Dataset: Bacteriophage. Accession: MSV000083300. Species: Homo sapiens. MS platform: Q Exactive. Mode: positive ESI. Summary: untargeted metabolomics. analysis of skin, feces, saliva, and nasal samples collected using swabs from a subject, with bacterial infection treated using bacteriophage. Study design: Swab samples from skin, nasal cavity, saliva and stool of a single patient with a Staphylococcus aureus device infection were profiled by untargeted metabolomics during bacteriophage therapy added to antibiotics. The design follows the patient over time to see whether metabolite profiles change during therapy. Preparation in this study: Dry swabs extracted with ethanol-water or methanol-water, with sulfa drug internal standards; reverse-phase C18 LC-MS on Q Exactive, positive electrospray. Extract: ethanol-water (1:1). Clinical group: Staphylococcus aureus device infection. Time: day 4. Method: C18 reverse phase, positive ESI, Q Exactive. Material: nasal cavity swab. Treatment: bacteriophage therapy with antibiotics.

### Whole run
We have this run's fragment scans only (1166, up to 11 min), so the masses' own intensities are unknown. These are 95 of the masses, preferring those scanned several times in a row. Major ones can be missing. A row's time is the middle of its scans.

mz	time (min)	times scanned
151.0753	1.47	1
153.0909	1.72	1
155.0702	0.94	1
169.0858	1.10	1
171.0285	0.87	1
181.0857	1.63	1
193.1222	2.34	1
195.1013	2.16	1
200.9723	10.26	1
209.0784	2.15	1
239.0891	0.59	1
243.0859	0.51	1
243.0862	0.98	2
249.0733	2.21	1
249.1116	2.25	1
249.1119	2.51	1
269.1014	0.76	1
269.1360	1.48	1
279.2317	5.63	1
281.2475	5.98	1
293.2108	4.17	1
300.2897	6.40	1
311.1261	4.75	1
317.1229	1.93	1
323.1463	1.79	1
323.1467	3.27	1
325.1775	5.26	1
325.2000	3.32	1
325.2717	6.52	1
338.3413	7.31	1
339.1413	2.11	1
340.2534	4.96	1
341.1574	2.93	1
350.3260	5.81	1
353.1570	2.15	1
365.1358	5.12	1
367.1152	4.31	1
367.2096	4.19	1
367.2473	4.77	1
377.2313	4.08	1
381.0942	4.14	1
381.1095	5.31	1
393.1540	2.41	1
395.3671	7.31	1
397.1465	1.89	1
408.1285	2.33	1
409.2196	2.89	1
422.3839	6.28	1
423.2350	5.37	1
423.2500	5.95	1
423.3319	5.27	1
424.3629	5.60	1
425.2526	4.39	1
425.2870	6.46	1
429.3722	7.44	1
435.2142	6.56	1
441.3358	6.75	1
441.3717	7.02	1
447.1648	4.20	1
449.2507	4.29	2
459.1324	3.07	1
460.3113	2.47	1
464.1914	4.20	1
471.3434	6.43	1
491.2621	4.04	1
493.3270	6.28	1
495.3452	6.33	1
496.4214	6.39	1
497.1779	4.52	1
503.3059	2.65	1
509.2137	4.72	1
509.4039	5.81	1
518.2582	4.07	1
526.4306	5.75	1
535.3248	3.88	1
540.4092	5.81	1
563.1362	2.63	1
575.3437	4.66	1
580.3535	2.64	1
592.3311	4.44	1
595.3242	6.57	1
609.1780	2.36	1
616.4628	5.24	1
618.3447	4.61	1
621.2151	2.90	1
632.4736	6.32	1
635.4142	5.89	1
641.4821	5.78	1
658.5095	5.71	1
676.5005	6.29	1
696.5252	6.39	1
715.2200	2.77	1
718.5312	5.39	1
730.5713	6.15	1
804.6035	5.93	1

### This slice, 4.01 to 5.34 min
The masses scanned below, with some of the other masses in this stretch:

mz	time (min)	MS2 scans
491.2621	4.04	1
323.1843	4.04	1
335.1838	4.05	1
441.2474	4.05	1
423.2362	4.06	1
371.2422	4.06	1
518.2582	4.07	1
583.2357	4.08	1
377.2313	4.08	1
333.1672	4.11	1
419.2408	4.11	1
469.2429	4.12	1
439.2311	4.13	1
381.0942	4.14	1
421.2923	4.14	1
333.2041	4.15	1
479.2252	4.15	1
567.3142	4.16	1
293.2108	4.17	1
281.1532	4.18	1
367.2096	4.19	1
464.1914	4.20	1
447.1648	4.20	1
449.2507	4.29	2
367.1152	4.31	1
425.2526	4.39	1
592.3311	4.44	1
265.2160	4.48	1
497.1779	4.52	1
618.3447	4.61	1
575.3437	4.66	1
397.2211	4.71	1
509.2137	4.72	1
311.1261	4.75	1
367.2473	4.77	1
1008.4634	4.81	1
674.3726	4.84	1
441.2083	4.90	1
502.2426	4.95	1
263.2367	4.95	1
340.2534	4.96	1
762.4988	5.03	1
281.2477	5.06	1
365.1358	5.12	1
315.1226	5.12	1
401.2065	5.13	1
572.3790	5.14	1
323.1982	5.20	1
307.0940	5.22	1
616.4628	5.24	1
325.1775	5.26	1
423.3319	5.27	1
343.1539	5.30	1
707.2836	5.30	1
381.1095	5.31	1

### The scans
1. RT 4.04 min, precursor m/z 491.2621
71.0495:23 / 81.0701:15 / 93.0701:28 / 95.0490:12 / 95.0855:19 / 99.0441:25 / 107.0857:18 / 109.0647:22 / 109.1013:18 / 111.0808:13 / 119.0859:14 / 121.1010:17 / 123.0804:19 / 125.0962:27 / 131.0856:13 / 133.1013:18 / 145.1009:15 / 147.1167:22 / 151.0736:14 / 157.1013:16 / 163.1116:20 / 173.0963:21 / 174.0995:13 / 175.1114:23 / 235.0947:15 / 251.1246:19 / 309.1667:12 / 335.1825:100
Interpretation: Best ion formula, uncertain: C25H40NaO8+. A better scan would help confirm this. Confidence 0.71.
Peak assignments:
m/z 71.0495 C4H7O+
m/z 81.0701 C6H9+
m/z 93.0701 C7H9+
m/z 95.0490 C6H7O+
m/z 95.0855 C7H11+
m/z 99.0441 C5H7O2+
m/z 107.0857 C8H11+
m/z 109.0647 C7H9O+
m/z 109.1013 C8H13+
m/z 111.0808 C7H11O+
m/z 119.0859 C9H11+
m/z 121.1010 C9H13+
m/z 123.0804 C8H11O+
m/z 125.0962 C8H13O+
m/z 131.0856 C10H11+
m/z 133.1013 C10H13+
m/z 145.1009 C11H13+
m/z 147.1167 C11H15+
m/z 151.0736 C7H12NaO2+
m/z 157.1013 C12H13+
m/z 163.1116 C11H15O+
m/z 173.0963 C12H13O+
m/z 175.1114 C12H15O+
m/z 235.0947 C11H16NaO4+
m/z 251.1246 C12H20NaO4+
m/z 309.1667 C15H26NaO5+ (loss of C10H14O3)
m/z 335.1825 C17H28NaO5+ (loss of C8H12O3)

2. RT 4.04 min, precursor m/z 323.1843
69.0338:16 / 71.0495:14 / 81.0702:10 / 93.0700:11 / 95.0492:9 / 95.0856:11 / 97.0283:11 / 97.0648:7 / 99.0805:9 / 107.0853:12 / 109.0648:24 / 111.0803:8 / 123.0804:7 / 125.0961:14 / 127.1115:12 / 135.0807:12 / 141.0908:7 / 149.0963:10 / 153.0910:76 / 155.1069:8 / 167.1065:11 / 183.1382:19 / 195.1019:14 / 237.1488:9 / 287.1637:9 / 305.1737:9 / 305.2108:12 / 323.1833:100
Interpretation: Losses from the precursor: H2O to 305.1737, 2 H2O to 287.1637. Ranked ion formulas (unconfirmed): C18H27O5+ 0.86. Assuming C18H27O5+: assigned ions: 305.1737 C18H25O4+, 287.1637 C18H23O3+, 237.1488 C14H21O3+, 195.1019 C11H15O3+, 183.1382 C11H19O2+, 167.1065 C10H15O2+, 155.1069 C9H15O2+, 153.0910 C9H13O2+, 149.0963 C10H13O+, 141.0908 C8H13O2+, 135.0807 C9H11O+, 127.1115 C8H15O+, 125.0961 C8H13O+, 123.0804 C8H11O+, 111.0803 C7H11O+, 109.0648 C7H9O+, 107.0853 C8H11+, 99.0805 C6H11O+, 97.0648 C6H9O+, 97.0283 C5H5O2+, 95.0856 C7H11+, 95.0492 C6H7O+, 93.0700 C7H9+, 81.0702 C6H9+, 71.0495 C4H7O+, 69.0338 C4H5O+.

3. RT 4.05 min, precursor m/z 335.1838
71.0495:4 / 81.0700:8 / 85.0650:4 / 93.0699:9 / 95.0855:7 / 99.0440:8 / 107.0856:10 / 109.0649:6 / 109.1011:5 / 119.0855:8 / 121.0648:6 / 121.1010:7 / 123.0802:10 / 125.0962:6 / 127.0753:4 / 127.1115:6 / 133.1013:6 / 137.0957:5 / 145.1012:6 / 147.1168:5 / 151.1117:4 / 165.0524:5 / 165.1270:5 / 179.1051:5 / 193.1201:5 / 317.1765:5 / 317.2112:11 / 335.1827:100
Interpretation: Best ion formula, uncertain: C17H28NaO5+. A better scan would help confirm this. Confidence 0.67.
Peak assignments:
m/z 71.0495 C4H7O+
m/z 81.0700 C6H9+
m/z 85.0650 C5H9O+
m/z 93.0699 C7H9+
m/z 95.0855 C7H11+
m/z 99.0440 C5H7O2+
m/z 107.0856 C8H11+
m/z 109.0649 C7H9O+
m/z 109.1011 C8H13+
m/z 119.0855 C9H11+
m/z 121.0648 C8H9O+
m/z 121.1010 C9H13+
m/z 123.0802 C8H11O+
m/z 125.0962 C8H13O+
m/z 127.0753 C7H11O2+
m/z 127.1115 C8H15O+
m/z 133.1013 C10H13+
m/z 137.0957 C9H13O+ (loss of C8H15NaO4)
m/z 145.1012 C11H13+
m/z 147.1168 C11H15+ (loss of C6H13NaO5)
m/z 151.1117 C10H15O+ (loss of C7H13NaO4)
m/z 165.0524 C7H10NaO3+ (loss of C10H18O2)
m/z 165.1270 C11H17O+ (loss of C6H11NaO4)
m/z 179.1051 C9H16NaO2+ (loss of C8H12O3)
m/z 193.1201 C10H18NaO2+ (loss of C7H10O3)
m/z 335.1827 C17H28NaO5+ (precursor)
Ranked candidates for C17H28O5 [M+Na]+:
Arteether, CCOC1OC2OC3(C)CCC4C(C)CCC(C1C)C24OO3 (0.17)
none of these (0.83)

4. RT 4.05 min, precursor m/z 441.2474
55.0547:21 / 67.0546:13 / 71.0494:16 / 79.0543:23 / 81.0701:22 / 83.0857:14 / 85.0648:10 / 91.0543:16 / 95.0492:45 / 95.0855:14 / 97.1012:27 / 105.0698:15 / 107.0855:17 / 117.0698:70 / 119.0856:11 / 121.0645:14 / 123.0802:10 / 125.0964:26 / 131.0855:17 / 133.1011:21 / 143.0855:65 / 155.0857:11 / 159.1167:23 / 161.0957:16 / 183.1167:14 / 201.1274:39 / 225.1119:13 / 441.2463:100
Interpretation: Best ion formula, uncertain: C21H38NaO8+. Another ion of the same compound would help confirm this. Confidence 0.71.
Peak assignments:
m/z 55.0547 C4H7+
m/z 67.0546 C5H7+
m/z 71.0494 C4H7O+
m/z 79.0543 C6H7+
m/z 81.0701 C6H9+
m/z 83.0857 C6H11+
m/z 85.0648 C5H9O+
m/z 91.0543 C7H7+
m/z 95.0492 C6H7O+
m/z 95.0855 C7H11+
m/z 97.1012 C7H13+
m/z 105.0698 C8H9+
m/z 107.0855 C8H11+
m/z 117.0698 C9H9+
m/z 119.0856 C9H11+
m/z 121.0645 C8H9O+
m/z 123.0802 C8H11O+
m/z 125.0964 C8H13O+
m/z 131.0855 C10H11+
m/z 133.1011 C10H13+
m/z 143.0855 C11H11+
m/z 155.0857 C12H11+
m/z 159.1167 C12H15+
m/z 161.0957 C11H13O+
m/z 183.1167 C14H15+
m/z 201.1274 C14H17O+
m/z 225.1119 C12H17O4+
m/z 441.2463 C21H38NaO8+ (precursor)

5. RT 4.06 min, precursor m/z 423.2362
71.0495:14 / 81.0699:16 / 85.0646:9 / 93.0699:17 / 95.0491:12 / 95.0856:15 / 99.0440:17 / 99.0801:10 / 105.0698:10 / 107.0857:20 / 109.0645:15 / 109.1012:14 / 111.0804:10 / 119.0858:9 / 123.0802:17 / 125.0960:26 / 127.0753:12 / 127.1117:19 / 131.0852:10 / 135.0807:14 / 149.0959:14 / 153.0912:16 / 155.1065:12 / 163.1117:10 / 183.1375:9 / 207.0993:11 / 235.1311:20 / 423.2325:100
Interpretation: Fragments with one fitting formula: 163.1117 C11H15O+, 155.1065 C9H15O2+, 153.0912 C9H13O2+, 149.0959 C10H13O+, 135.0807 C9H11O+, 131.0852 C10H11+, 127.1117 C8H15O+, 127.0753 C7H11O2+, 125.0960 C8H13O+, 123.0802 C8H11O+, 119.0858 C9H11+, 111.0804 C7H11O+, 109.1012 C8H13+, 109.0645 C7H9O+, 107.0857 C8H11+, 105.0698 C8H9+, 99.0801 C6H11O+, 99.0440 C5H7O2+, 95.0856 C7H11+, 95.0491 C6H7O+, 93.0699 C7H9+, 85.0646 C5H9O+, 81.0699 C6H9+, 71.0495 C4H7O+.

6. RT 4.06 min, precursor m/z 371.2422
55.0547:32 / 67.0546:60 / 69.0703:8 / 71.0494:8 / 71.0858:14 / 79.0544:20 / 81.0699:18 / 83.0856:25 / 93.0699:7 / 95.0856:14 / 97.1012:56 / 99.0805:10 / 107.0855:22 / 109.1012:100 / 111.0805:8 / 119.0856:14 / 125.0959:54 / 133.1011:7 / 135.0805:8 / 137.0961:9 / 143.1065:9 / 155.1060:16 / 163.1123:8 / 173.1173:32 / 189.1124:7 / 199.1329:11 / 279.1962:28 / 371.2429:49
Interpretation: Likely formula C20H34O6 ([M+H]+, ion C20H35O6+). A better scan would help confirm this. Confidence 0.75.
Peak assignments:
m/z 55.0547 C4H7+
m/z 67.0546 C5H7+
m/z 69.0703 C5H9+
m/z 71.0494 C4H7O+
m/z 71.0858 C5H11+
m/z 79.0544 C6H7+
m/z 81.0699 C6H9+
m/z 83.0856 C6H11+
m/z 93.0699 C7H9+
m/z 95.0856 C7H11+
m/z 97.1012 C7H13+
m/z 99.0805 C6H11O+
m/z 107.0855 C8H11+
m/z 109.1012 C8H13+
m/z 111.0805 C7H11O+
m/z 119.0856 C9H11+
m/z 125.0959 C8H13O+
m/z 133.1011 C10H13+
m/z 135.0805 C9H11O+
m/z 137.0961 C9H13O+
m/z 143.1065 C8H15O2+
m/z 155.1060 C9H15O2+
m/z 163.1123 C11H15O+
m/z 173.1173 C9H17O3+ (loss of C11H18O3)
m/z 189.1124 C9H17O4+ (loss of C11H18O2)
m/z 199.1329 C11H19O3+ (loss of C9H16O3)
m/z 279.1962 C17H27O3+ (loss of C3H8O3)
m/z 371.2429 C20H35O6+ (precursor)

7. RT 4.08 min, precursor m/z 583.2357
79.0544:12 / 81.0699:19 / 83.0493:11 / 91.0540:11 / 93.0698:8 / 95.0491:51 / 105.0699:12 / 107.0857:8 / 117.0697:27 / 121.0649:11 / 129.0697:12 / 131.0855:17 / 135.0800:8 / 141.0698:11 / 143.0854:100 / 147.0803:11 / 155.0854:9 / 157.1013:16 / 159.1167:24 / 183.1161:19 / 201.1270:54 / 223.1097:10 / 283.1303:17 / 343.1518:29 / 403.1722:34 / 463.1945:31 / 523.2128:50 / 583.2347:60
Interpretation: Best ion formula, uncertain: C26H40NaO13+. Confidence 0.74.
Peak assignments:
m/z 79.0544 C6H7+
m/z 81.0699 C6H9+
m/z 83.0493 C5H7O+
m/z 91.0540 C7H7+
m/z 93.0698 C7H9+
m/z 95.0491 C6H7O+
m/z 105.0699 C8H9+
m/z 107.0857 C8H11+
m/z 117.0697 C9H9+
m/z 121.0649 C8H9O+
m/z 129.0697 C10H9+
m/z 131.0855 C10H11+
m/z 135.0800 C9H11O+
m/z 141.0698 C11H9+
m/z 143.0854 C11H11+
m/z 147.0803 C10H11O+
m/z 155.0854 C12H11+
m/z 157.1013 C12H13+
m/z 159.1167 C12H15+
m/z 183.1161 C14H15+
m/z 201.1270 C14H17O+
m/z 223.1097 C14H16NaO+
m/z 283.1303 C16H20NaO3+
m/z 343.1518 C18H24NaO5+
m/z 403.1722 C20H28NaO7+ (loss of C6H12O6)
m/z 463.1945 C22H32NaO9+ (loss of C4H8O4)
m/z 583.2347 C26H40NaO13+ (precursor)

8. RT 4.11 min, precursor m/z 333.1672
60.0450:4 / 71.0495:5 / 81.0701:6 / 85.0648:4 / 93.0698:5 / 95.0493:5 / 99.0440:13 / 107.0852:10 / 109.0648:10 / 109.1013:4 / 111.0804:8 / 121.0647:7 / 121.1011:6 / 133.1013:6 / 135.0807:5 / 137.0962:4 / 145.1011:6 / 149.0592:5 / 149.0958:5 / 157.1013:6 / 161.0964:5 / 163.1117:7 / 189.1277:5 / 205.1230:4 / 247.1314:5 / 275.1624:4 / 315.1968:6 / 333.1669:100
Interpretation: Likely formula C17H26O5 ([M+Na]+, ion C17H26NaO5+). Confidence 0.74.
Peak assignments:
m/z 71.0495 C4H7O+
m/z 81.0701 C6H9+
m/z 85.0648 C5H9O+
m/z 93.0698 C7H9+
m/z 95.0493 C6H7O+
m/z 99.0440 C5H7O2+
m/z 107.0852 C8H11+
m/z 109.0648 C7H9O+
m/z 109.1013 C8H13+
m/z 111.0804 C7H11O+
m/z 121.0647 C8H9O+
m/z 121.1011 C9H13+
m/z 133.1013 C10H13+
m/z 135.0807 C9H11O+ (loss of C8H15NaO4)
m/z 137.0962 C9H13O+ (loss of C8H13NaO4)
m/z 145.1011 C11H13+ (loss of C6H13NaO5)
m/z 149.0592 C9H9O2+ (loss of C8H17NaO3)
m/z 149.0958 C10H13O+ (loss of C7H13NaO4)
m/z 157.1013 C12H13+
m/z 161.0964 C11H13O+ (loss of C6H13NaO4)
m/z 163.1117 C11H15O+ (loss of C6H11NaO4)
m/z 189.1277 C13H17O+ (loss of C4H9NaO4)
m/z 205.1230 C13H17O2+ (loss of C4H9NaO3)
m/z 247.1314 C13H20NaO3+ (loss of C4H6O2)
m/z 275.1624 C15H24NaO3+ (loss of C2H2O2)
m/z 333.1669 C17H26NaO5+ (precursor)

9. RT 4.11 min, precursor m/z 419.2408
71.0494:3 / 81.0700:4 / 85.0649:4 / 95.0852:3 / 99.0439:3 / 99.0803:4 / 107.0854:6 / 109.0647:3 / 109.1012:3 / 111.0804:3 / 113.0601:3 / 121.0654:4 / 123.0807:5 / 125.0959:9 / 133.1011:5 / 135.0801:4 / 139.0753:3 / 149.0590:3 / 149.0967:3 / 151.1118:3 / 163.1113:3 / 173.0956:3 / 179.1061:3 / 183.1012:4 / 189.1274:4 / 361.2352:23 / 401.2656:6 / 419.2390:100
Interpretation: Likely formula C22H36O6 ([M+Na]+, ion C22H36NaO6+). Confidence 0.77.
Peak assignments:
m/z 71.0494 C4H7O+
m/z 81.0700 C6H9+
m/z 85.0649 C5H9O+
m/z 95.0852 C7H11+
m/z 99.0439 C5H7O2+
m/z 99.0803 C6H11O+
m/z 107.0854 C8H11+
m/z 109.0647 C7H9O+
m/z 109.1012 C8H13+
m/z 111.0804 C7H11O+
m/z 113.0601 C6H9O2+
m/z 121.0654 C8H9O+
m/z 123.0807 C8H11O+
m/z 125.0959 C8H13O+
m/z 133.1011 C10H13+
m/z 135.0801 C9H11O+
m/z 139.0753 C8H11O2+
m/z 149.0590 C9H9O2+
m/z 149.0967 C10H13O+
m/z 151.1118 C10H15O+
m/z 163.1113 C11H15O+
m/z 173.0956 C12H13O+
m/z 179.1061 C11H15O2+
m/z 183.1012 C10H15O3+
m/z 189.1274 C13H17O+
m/z 361.2352 C20H34NaO4+ (loss of C2H2O2)
m/z 419.2390 C22H36NaO6+ (precursor)
Ranked candidates for C22H36O6 [M+Na]+:
10-Hydroxy-18-methoxybetaenone, CCC(C)C1C(C)(O)C(=O)C2(O)CC(C)(O)CC(C)C2C1(C)C(=O)C=COC (0.07)
CCC1OC(=O)C(C)C(O)C(C)C2OC3(OC1(C)C=C3C)C(C)CC2(C)OC (0.06)
none of these (0.87)

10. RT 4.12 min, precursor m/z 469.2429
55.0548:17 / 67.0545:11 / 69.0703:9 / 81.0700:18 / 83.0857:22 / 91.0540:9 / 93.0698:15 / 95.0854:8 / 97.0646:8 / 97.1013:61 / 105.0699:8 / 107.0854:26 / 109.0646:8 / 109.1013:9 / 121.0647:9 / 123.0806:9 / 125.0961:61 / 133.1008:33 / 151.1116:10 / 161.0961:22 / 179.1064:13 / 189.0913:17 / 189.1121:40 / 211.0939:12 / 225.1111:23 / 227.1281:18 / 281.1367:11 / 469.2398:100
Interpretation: Ranked ion formulas (unconfirmed): C24H37O9+ 0.80. The first would be C24H36O9 as [M+H]+. Assuming C24H37O9+: fragments: 227.1281 C12H19O4+, 225.1111 C12H17O4+, 189.1121 C9H17O4+, 189.0913 C12H13O2+, 179.1064 C11H15O2+, 161.0961 C11H13O+, 151.1116 C10H15O+, 133.1008 C10H13+, 125.0961 C8H13O+, 123.0806 C8H11O+, 121.0647 C8H9O+, 109.1013 C8H13+, 109.0646 C7H9O+, 107.0854 C8H11+, 105.0699 C8H9+, 97.1013 C7H13+, 97.0646 C6H9O+, 95.0854 C7H11+, 93.0698 C7H9+, 91.0540 C7H7+, 83.0857 C6H11+, 81.0700 C6H9+, 69.0703 C5H9+, 67.0545 C5H7+, 55.0548 C4H7+.

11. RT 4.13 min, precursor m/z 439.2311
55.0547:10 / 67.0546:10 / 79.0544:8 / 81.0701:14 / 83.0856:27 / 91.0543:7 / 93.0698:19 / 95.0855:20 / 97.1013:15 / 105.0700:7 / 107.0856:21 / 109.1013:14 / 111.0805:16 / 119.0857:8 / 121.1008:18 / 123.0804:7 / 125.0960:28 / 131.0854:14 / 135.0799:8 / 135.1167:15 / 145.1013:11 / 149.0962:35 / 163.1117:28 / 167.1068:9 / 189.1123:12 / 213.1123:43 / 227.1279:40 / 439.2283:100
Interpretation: Best ion formula, uncertain: C21H36NaO8+. A better scan would help confirm this. Confidence 0.67.
Peak assignments:
m/z 55.0547 C4H7+
m/z 67.0546 C5H7+
m/z 79.0544 C6H7+
m/z 81.0701 C6H9+
m/z 83.0856 C6H11+
m/z 91.0543 C7H7+
m/z 93.0698 C7H9+
m/z 95.0855 C7H11+
m/z 97.1013 C7H13+
m/z 105.0700 C8H9+
m/z 107.0856 C8H11+
m/z 109.1013 C8H13+
m/z 111.0805 C7H11O+
m/z 119.0857 C9H11+
m/z 121.1008 C9H13+
m/z 123.0804 C8H11O+
m/z 125.0960 C8H13O+
m/z 131.0854 C10H11+
m/z 135.0799 C9H11O+
m/z 135.1167 C10H15+
m/z 145.1013 C11H13+
m/z 149.0962 C10H13O+
m/z 163.1117 C11H15O+
m/z 167.1068 C10H15O2+
m/z 189.1123 C9H17O4+
m/z 213.1123 C11H17O4+
m/z 227.1279 C12H19O4+
m/z 439.2283 C21H36NaO8+ (precursor)

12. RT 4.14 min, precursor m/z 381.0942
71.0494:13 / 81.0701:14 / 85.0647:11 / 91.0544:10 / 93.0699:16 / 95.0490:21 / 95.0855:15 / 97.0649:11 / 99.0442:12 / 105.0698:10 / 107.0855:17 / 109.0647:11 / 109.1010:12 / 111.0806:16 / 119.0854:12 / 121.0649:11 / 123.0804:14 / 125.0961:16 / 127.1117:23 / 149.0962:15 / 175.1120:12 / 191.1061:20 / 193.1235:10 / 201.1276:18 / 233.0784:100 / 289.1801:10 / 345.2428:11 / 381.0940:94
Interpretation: Likely formula C19H18O7 ([M+Na]+, ion C19H18NaO7+). Confidence 0.75.
Peak assignments:
m/z 71.0494 C4H7O+
m/z 81.0701 C6H9+
m/z 85.0647 C5H9O+
m/z 91.0544 C7H7+
m/z 93.0699 C7H9+
m/z 95.0490 C6H7O+
m/z 95.0855 C7H11+
m/z 97.0649 C6H9O+
m/z 99.0442 C5H7O2+
m/z 105.0698 C8H9+
m/z 107.0855 C8H11+
m/z 109.0647 C7H9O+
m/z 109.1010 C8H13+
m/z 111.0806 C7H11O+
m/z 119.0854 C9H11+
m/z 121.0649 C8H9O+
m/z 123.0804 C8H11O+
m/z 125.0961 C8H13O+
m/z 149.0962 C10H13O+
m/z 175.1120 C12H15O+
m/z 191.1061 C12H15O2+ (loss of C7H3NaO5)
m/z 233.0784 C11H14NaO4+ (loss of C8H4O3)
m/z 381.0940 C19H18NaO7+ (precursor)

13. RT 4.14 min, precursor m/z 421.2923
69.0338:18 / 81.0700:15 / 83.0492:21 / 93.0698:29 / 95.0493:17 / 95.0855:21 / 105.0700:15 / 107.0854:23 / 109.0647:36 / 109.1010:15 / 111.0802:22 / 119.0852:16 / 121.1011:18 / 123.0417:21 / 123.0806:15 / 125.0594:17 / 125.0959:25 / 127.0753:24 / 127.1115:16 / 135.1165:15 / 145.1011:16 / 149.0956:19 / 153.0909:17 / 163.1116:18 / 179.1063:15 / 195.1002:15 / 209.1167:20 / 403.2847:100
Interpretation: Fragments with one fitting formula: 163.1116 C11H15O+, 145.1011 C11H13+, 135.1165 C10H15+, 127.1115 C8H15O+, 127.0753 C7H11O2+, 125.0959 C8H13O+, 125.0594 C7H9O2+, 123.0806 C8H11O+, 121.1011 C9H13+, 119.0852 C9H11+, 111.0802 C7H11O+, 109.1010 C8H13+, 109.0647 C7H9O+, 107.0854 C8H11+, 105.0700 C8H9+, 95.0855 C7H11+, 95.0493 C6H7O+, 93.0698 C7H9+, 83.0492 C5H7O+, 81.0700 C6H9+, 69.0338 C4H5O+.

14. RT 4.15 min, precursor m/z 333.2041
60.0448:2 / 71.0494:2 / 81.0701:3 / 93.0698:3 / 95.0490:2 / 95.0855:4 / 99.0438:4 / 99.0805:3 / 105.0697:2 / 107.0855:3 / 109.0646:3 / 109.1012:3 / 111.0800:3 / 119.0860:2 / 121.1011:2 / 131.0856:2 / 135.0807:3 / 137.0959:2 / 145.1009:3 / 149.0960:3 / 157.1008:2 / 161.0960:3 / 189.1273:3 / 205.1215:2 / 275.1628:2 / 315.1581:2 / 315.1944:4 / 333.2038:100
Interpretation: Best ion formula, uncertain: C18H30NaO4+. A better scan would help confirm this. Confidence 0.77.
Peak assignments:
m/z 71.0494 C4H7O+
m/z 81.0701 C6H9+
m/z 93.0698 C7H9+
m/z 95.0490 C6H7O+
m/z 95.0855 C7H11+
m/z 99.0438 C5H7O2+
m/z 99.0805 C6H11O+
m/z 105.0697 C8H9+
m/z 107.0855 C8H11+
m/z 109.0646 C7H9O+
m/z 109.1012 C8H13+
m/z 111.0800 C7H11O+
m/z 119.0860 C9H11+
m/z 121.1011 C9H13+
m/z 131.0856 C10H11+
m/z 135.0807 C9H11O+ (loss of C9H19NaO3)
m/z 137.0959 C9H13O+ (loss of C9H17NaO3)
m/z 145.1009 C11H13+
m/z 149.0960 C10H13O+ (loss of C8H17NaO3)
m/z 157.1008 C12H13+
m/z 161.0960 C11H13O+
m/z 189.1273 C13H17O+
m/z 205.1215 C13H17O2+
m/z 333.2038 C18H30NaO4+ (precursor)

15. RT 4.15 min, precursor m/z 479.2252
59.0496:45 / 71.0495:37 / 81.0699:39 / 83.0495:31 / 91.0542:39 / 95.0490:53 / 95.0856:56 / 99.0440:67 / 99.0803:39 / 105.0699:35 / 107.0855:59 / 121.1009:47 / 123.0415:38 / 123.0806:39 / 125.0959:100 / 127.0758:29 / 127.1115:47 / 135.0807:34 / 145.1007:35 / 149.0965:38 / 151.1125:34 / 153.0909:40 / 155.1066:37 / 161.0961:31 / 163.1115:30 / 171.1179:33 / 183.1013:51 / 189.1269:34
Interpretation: Fragments with one fitting formula: 163.1115 C11H15O+, 155.1066 C9H15O2+, 149.0965 C10H13O+, 145.1007 C11H13+, 135.0807 C9H11O+, 127.1115 C8H15O+, 127.0758 C7H11O2+, 125.0959 C8H13O+, 123.0806 C8H11O+, 121.1009 C9H13+, 107.0855 C8H11+, 105.0699 C8H9+, 99.0803 C6H11O+, 99.0440 C5H7O2+, 95.0856 C7H11+, 95.0490 C6H7O+, 91.0542 C7H7+, 83.0495 C5H7O+, 81.0699 C6H9+, 71.0495 C4H7O+, 59.0496 C3H7O+. Possible markers: 91.0542 (benzyl or tropylium). Ranked ion formulas (unconfirmed): C23H36NaO9+ 0.29.

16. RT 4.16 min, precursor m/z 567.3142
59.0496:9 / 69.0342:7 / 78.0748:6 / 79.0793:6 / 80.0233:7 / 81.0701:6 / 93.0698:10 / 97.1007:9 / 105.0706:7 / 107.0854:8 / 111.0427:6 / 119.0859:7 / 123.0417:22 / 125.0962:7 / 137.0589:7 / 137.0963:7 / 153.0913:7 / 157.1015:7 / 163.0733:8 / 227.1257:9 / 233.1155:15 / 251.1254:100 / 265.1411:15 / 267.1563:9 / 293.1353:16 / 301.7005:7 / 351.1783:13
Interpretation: Best ion formula, uncertain: C28H48NaO10+. Confidence 0.51.
Peak assignments:
m/z 59.0496 C3H7O+
m/z 69.0342 C4H5O+
m/z 81.0701 C6H9+
m/z 93.0698 C7H9+
m/z 97.1007 C7H13+
m/z 105.0706 C8H9+
m/z 107.0854 C8H11+
m/z 119.0859 C9H11+
m/z 123.0417 C5H8NaO2+
m/z 125.0962 C8H13O+
m/z 137.0589 C8H9O2+
m/z 137.0963 C9H13O+
m/z 153.0913 C9H13O2+
m/z 157.1015 C12H13+
m/z 163.0733 C8H12NaO2+
m/z 227.1257 C10H20NaO4+
m/z 233.1155 C12H18NaO3+
m/z 251.1254 C12H20NaO4+
m/z 265.1411 C13H22NaO4+
m/z 267.1563 C13H24NaO4+
m/z 293.1353 C14H22NaO5+
m/z 351.1783 C17H28NaO6+

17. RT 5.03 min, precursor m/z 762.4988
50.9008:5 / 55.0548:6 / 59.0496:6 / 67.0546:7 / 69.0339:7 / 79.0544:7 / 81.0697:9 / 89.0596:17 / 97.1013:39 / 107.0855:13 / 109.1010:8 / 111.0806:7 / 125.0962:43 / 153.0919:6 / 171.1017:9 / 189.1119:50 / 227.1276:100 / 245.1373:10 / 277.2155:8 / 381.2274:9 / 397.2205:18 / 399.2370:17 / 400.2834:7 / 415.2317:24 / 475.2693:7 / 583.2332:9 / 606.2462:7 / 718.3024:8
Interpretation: Likely formula C39H68O13 ([M+NH4]+, ion C39H72NO13+). Confidence 0.71.
Peak assignments:
m/z 55.0548 C4H7+
m/z 59.0496 C3H7O+
m/z 67.0546 C5H7+
m/z 69.0339 C4H5O+
m/z 79.0544 C6H7+
m/z 81.0697 C6H9+
m/z 89.0596 C4H9O2+
m/z 97.1013 C7H13+
m/z 107.0855 C8H11+
m/z 109.1010 C8H13+
m/z 111.0806 C7H11O+
m/z 125.0962 C8H13O+
m/z 153.0919 C9H13O2+
m/z 171.1017 C9H15O3+
m/z 189.1119 C9H17O4+
m/z 227.1276 C12H19O4+
m/z 245.1373 C12H21O5+
m/z 277.2155 C18H29O2+
m/z 381.2274 C21H33O6+
m/z 399.2370 C21H35O7+
m/z 400.2834 C25H38NO3+
m/z 415.2317 C21H35O8+

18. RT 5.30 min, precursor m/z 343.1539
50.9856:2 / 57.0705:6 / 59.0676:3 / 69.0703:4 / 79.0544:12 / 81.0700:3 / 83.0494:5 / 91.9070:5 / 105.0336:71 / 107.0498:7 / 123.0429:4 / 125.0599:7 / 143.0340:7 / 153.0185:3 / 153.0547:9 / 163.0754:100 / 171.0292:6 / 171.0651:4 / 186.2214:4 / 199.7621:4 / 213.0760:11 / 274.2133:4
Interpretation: [M+H]+ of C20H22O5; probably Di(propylene glycol) dibenzoate, CC(COCC(C)OC(=O)c1ccccc1)OC(=O)c1ccccc1 or a near isomer. Confidence 0.79. Likely class: Benzene and substituted derivatives.
Peak assignments:
m/z 57.0705 C4H9+
m/z 79.0544 C6H7+
m/z 83.0494 C5H7O+
m/z 105.0336 C7H5O+
m/z 107.0498 C7H7O+
m/z 125.0599 C7H9O2+
m/z 143.0340 C6H7O4+
m/z 153.0547 C8H9O3+ (loss of C12H14O2)
m/z 163.0754 C10H11O2+ (loss of C10H12O3)
m/z 171.0292 C7H7O5+ (loss of C13H16)
m/z 171.0651 C8H11O4+ (loss of C12H12O)
m/z 213.0760 C10H13O5+ (loss of C10H10)
Ranked candidates for C20H22O5 [M+H]+:
Di(propylene glycol) dibenzoate, CC(COCC(C)OC(=O)c1ccccc1)OC(=O)c1ccccc1 (0.35)
2-(2-benzoyloxypropoxy)propyl benzoate, CC(COC(=O)c1ccccc1)OCC(C)OC(=O)c1ccccc1 (0.14)
1-(1-benzoyloxypropoxy)propyl benzoate, CCC(OC(=O)c1ccccc1)OC(CC)OC(=O)c1ccccc1 (0.08)
3-(3-benzoyloxypropoxy)propyl benzoate, O=C(OCCCOCCCOC(=O)c1ccccc1)c1ccccc1 (0.04)
none of these (0.39)

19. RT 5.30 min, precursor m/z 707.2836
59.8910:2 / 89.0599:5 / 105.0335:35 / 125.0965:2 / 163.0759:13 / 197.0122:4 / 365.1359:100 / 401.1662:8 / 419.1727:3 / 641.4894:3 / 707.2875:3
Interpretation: Elutes with scan 18, and the two masses fit one molecule, C20H22O5, as [M+H]+ there and [2M+Na]+ here. Tentatively Di(propylene glycol) dibenzoate, CC(COCC(C)OC(=O)c1ccccc1)OC(=O)c1ccccc1 or a related isomer (C20H22O5, [2M+Na]+). Another ion of the same compound would help confirm this. Confidence 0.54.
Peak assignments:
m/z 105.0335 C7H5O+
m/z 163.0759 C10H11O2+
m/z 365.1359 C20H22NaO5+
m/z 707.2875 C40H44NaO10+ (precursor)

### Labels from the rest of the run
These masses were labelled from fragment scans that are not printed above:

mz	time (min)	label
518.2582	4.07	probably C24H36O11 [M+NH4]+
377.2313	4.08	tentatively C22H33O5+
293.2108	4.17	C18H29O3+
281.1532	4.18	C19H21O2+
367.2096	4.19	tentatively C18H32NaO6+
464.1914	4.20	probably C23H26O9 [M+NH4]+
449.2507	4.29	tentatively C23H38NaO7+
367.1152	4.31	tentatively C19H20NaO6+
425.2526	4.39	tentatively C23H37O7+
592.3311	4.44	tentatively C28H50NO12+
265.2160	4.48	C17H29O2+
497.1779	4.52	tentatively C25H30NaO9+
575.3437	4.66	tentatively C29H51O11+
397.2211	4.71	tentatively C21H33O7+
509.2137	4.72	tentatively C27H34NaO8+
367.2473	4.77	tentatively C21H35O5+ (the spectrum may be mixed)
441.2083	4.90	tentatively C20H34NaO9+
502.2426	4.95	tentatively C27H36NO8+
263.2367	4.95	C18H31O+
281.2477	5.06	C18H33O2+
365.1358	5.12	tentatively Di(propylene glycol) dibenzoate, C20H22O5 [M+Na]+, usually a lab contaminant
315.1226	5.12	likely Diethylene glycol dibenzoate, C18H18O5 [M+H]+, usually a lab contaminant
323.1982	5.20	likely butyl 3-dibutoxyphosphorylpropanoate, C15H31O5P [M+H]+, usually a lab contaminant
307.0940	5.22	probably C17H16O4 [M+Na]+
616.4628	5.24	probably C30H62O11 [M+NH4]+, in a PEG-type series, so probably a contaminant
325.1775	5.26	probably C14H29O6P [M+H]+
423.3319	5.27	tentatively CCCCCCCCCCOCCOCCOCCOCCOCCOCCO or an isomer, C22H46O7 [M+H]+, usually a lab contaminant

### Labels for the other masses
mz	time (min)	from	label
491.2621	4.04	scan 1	tentatively C25H40NaO8+
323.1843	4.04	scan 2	unlabelled
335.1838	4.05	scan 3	tentatively C17H28NaO5+
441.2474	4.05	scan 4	tentatively C21H38NaO8+
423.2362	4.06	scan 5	unlabelled
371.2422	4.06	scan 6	probably C20H34O6 [M+H]+
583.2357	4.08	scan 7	tentatively C26H40NaO13+
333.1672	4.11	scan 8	probably C17H26O5 [M+Na]+
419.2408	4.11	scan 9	probably C22H36O6 [M+Na]+
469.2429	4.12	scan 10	unlabelled
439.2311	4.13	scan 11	tentatively C21H36NaO8+
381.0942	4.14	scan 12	probably C19H18O7 [M+Na]+
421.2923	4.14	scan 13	unlabelled
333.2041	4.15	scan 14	tentatively C18H30NaO4+
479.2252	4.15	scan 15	unlabelled
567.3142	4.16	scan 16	tentatively C28H48NaO10+
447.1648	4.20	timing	probably [M+H]+ of the molecule that gives 464.1914 (C23H26O9)
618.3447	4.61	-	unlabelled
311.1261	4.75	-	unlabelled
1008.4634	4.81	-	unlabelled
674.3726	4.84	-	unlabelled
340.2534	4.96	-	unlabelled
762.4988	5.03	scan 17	probably C39H68O13 [M+NH4]+
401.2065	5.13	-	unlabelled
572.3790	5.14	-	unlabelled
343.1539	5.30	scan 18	likely Di(propylene glycol) dibenzoate or an isomer, C20H22O5 [M+H]+, usually a lab contaminant
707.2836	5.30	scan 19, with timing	probably [2M+Na]+ of the molecule that gives 343.1539 (likely Di(propylene glycol) dibenzoate or an isomer), usually a lab contaminant
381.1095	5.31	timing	probably [M+K]+ of the molecule that gives 343.1539 (likely Di(propylene glycol) dibenzoate or an isomer), usually a lab contaminant

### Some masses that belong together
- At 4.20 min, 2 masses probably come from one molecule, C23H26O9: 464.1914 [M+NH4]+ and 447.1648 [M+H]+.
- At 5.30 min, 3 masses probably come from one molecule, likely Di(propylene glycol) dibenzoate or an isomer (C20H22O5), usually a lab contaminant: 343.1539 [M+H]+, 381.1095 [M+K]+ and 707.2836 [2M+Na]+.